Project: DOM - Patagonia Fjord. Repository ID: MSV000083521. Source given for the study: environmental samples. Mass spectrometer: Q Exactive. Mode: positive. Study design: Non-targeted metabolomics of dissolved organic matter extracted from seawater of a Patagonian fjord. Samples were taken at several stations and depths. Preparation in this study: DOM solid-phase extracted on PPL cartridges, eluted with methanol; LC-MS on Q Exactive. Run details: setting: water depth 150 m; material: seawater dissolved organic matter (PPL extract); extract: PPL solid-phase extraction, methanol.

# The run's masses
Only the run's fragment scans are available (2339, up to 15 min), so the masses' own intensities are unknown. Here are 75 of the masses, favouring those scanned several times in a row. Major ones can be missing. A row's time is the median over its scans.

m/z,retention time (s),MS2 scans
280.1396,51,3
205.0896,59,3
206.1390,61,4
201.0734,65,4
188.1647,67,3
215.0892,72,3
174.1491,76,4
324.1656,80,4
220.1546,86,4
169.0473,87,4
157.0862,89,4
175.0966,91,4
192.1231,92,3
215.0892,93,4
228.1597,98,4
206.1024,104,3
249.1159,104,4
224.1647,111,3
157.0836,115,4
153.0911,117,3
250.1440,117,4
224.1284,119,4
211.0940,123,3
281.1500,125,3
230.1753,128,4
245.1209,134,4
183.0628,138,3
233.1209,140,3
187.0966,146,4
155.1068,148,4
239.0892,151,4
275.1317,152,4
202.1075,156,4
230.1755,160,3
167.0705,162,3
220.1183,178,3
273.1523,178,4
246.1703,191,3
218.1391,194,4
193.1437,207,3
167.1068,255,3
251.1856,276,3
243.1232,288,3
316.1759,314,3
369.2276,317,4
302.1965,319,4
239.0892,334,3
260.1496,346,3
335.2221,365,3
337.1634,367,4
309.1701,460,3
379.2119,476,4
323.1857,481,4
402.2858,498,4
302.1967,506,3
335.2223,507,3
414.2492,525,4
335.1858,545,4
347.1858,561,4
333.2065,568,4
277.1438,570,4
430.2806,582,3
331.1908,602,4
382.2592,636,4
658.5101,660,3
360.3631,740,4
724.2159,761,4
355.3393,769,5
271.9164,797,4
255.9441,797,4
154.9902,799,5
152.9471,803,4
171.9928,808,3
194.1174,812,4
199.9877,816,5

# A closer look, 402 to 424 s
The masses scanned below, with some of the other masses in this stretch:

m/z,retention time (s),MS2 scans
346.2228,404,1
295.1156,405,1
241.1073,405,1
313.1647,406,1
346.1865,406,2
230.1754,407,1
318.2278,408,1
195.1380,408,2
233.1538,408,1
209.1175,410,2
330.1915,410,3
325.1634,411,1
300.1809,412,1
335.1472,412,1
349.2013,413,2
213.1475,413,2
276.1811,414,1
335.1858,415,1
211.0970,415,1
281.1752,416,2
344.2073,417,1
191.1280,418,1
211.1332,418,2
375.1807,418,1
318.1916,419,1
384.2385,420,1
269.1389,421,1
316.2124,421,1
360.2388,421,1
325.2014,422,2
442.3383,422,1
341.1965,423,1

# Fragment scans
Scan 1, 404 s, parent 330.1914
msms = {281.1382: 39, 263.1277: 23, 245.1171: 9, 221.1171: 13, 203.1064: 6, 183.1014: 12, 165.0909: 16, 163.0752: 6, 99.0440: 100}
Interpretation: Likely formula C16H24O6 ([M+NH4]+, ion C16H28NO6+). Estimated probability 0.99.

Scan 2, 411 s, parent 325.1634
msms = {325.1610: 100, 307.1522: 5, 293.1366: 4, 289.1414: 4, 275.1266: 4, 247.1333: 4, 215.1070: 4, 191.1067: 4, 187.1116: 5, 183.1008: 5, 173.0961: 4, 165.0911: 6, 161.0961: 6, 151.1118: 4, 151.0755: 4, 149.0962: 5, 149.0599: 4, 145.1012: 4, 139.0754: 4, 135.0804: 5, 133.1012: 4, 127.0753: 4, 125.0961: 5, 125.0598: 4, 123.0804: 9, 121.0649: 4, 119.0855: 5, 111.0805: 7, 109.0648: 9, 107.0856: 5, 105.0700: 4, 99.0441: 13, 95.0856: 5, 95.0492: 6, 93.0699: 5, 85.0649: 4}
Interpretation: Composition C15H26NaO6+; not identified further. Another ion of the same compound would help confirm this. Estimated probability 0.97.

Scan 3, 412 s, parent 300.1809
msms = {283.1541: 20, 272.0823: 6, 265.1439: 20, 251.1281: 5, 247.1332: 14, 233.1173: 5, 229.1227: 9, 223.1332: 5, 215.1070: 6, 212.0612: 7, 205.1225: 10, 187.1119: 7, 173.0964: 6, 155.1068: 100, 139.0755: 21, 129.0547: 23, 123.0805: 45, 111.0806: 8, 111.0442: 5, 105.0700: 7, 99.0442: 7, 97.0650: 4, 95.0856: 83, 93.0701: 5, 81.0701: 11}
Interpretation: Likely formula C15H22O5 ([M+NH4]+, ion C15H26NO5+). Estimated probability 1.00.

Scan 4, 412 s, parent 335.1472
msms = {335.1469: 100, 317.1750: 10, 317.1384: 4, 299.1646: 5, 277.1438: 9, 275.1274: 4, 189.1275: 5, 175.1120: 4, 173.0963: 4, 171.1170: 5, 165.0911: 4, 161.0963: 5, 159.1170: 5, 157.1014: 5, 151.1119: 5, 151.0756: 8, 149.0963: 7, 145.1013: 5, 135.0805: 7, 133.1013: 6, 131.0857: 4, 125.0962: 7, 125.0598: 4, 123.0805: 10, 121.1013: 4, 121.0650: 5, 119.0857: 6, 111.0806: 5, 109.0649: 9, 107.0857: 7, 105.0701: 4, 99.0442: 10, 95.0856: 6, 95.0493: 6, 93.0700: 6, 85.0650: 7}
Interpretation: Comes out with scan 1, and together they fit one molecule, C16H24O6, as [M+NH4]+ there and [M+Na]+ here. That would make the ion C16H24NaO6+.

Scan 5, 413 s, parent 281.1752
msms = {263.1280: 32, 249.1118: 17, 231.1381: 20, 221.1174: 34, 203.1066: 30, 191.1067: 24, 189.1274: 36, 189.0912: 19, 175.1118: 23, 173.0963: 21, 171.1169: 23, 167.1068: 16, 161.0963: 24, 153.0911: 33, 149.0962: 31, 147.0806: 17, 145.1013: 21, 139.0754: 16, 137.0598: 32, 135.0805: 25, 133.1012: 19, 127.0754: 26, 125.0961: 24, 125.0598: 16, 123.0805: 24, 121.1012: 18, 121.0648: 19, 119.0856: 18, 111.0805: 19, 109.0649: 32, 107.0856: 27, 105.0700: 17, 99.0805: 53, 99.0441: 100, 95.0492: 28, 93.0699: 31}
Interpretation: Likely formula C16H24O4 ([M+H]+, ion C16H25O4+). Estimated probability 0.81.

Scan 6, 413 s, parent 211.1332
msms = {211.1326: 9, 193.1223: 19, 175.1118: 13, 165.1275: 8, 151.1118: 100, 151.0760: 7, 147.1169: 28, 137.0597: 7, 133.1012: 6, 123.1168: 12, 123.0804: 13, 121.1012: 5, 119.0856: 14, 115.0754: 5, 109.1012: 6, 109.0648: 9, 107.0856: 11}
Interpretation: Likely formula C12H18O3 ([M+H]+, ion C12H19O3+). Estimated probability 0.86.

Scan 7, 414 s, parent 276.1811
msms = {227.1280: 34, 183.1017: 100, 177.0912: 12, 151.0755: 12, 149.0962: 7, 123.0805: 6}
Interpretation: Tentative composition C13H26NO5+. Estimated probability 0.55.

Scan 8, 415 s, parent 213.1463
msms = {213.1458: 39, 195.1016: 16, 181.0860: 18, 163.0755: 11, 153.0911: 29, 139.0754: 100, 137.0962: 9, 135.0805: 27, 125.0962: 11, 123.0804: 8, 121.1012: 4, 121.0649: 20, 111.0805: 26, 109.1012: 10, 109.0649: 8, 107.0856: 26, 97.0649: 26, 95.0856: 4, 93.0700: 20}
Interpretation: Fragments with one fitting formula: 153.0911 C9H13O2+, 139.0754 C8H11O2+, 137.0962 C9H13O+.

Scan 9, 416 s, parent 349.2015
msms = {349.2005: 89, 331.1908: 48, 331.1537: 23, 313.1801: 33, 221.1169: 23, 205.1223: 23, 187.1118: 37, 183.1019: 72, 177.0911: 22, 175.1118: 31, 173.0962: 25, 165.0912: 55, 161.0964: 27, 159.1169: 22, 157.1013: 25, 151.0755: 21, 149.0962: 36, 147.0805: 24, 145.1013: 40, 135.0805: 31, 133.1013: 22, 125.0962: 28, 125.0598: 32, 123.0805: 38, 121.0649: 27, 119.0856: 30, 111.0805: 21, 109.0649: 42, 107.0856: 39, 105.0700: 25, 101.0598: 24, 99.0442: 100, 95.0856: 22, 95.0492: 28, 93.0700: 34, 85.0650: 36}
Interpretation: Composition C20H29O5+; not identified further. Estimated probability 0.99.

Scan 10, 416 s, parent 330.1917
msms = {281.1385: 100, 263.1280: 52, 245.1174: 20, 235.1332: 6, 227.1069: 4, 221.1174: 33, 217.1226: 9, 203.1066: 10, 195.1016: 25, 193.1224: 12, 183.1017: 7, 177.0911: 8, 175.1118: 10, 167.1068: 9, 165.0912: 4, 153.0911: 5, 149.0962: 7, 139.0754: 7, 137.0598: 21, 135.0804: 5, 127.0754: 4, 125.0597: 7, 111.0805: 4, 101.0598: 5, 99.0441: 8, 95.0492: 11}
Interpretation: Likely formula C16H24O6 ([M+NH4]+, ion C16H28NO6+). Estimated probability 0.98.

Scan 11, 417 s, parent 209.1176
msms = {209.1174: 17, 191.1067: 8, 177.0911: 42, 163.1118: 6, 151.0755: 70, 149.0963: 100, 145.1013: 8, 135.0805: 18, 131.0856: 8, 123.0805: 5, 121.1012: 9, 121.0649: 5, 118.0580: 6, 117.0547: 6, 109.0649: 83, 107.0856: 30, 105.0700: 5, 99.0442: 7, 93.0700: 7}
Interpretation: Composition C12H17O3+; not identified further. Estimated probability 1.00.

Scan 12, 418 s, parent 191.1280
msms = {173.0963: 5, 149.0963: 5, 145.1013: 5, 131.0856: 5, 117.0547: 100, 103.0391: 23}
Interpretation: Likely formula C9H18O4 ([M+H]+, ion C9H19O4+). Estimated probability 0.93.

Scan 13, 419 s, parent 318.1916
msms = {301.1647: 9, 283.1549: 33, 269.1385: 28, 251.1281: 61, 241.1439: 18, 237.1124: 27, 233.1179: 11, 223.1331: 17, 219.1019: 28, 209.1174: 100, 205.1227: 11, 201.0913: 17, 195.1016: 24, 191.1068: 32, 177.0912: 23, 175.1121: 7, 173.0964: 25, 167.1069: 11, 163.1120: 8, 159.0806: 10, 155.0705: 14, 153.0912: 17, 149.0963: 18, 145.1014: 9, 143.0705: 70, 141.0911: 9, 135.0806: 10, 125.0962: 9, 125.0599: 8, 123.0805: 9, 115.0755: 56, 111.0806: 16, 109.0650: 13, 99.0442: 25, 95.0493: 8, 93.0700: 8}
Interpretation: Tentative composition C15H28NO6+. Estimated probability 0.88.

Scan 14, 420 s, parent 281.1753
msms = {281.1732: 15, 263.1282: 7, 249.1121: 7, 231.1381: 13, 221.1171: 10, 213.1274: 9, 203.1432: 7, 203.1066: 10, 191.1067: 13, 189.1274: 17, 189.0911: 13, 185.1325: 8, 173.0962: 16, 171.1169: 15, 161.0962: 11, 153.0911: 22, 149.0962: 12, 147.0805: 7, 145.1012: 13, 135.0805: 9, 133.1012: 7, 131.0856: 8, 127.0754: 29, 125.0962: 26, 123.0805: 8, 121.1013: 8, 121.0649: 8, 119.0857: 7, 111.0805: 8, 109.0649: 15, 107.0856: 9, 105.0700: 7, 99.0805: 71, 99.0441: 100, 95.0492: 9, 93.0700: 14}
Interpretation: Composition C16H25O4+; not identified further. Estimated probability 1.00.

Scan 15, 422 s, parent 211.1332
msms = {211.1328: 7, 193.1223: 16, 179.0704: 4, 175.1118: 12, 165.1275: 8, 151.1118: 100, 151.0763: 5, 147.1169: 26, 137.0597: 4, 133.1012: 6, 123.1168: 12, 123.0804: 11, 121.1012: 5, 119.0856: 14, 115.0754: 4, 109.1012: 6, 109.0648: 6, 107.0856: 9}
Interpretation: Composition C12H19O3+; not identified further. Estimated probability 1.00.

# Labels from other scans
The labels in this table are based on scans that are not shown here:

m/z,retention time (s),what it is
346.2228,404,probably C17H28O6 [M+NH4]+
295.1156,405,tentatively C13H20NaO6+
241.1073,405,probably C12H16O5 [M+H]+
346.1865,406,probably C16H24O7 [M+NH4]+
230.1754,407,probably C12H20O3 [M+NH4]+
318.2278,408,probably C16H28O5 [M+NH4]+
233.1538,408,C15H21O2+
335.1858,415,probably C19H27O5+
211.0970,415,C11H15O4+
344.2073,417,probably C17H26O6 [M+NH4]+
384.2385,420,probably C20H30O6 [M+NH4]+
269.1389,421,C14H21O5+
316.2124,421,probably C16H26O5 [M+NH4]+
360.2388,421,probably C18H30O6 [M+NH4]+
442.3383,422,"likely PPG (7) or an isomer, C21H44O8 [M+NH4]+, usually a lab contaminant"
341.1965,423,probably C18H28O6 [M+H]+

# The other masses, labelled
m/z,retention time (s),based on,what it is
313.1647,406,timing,probably [M+H]+ of the molecule that gives 330.1915 (C16H24O6)
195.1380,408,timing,probably [M+H-H2O]+ of the molecule that gives 230.1754 (C12H20O3)
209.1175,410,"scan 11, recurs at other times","C12H17O3+ (perhaps background, or a peak's tail)"
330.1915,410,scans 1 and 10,probably C16H24O6 [M+NH4]+
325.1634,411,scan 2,probably C15H26NaO6+
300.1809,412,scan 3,probably C15H22O5 [M+NH4]+
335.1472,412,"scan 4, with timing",probably [M+Na]+ of the molecule that gives 330.1915 (C16H24O6)
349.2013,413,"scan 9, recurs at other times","C20H29O5+ (perhaps background, or a peak's tail)"
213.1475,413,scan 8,unknown
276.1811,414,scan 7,tentatively C13H26NO5+
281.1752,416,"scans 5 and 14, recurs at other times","probably C16H24O4 [M+H]+ (perhaps background, or a peak's tail)"
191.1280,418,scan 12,probably C9H18O4 [M+H]+
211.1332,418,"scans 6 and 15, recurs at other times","probably C12H18O3 [M+H]+ (perhaps background, or a peak's tail)"
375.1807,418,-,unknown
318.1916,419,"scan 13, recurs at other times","tentatively C15H28NO6+ (perhaps background, or a peak's tail)"
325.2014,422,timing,probably [M+H-H2O]+ of the molecule that gives 360.2388 (C18H30O6)

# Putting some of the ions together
- At 407 s, 2 masses probably come from one molecule, C12H20O3: 230.1754 [M+NH4]+ and 195.1380 [M+H-H2O]+.
- At 410 s, 3 masses probably come from one molecule, C16H24O6: 330.1915 [M+NH4]+, 313.1647 [M+H]+ and 335.1472 [M+Na]+.
- At 421 s, 2 masses probably come from one molecule, C18H30O6: 360.2388 [M+NH4]+ and 325.2014 [M+H-H2O]+.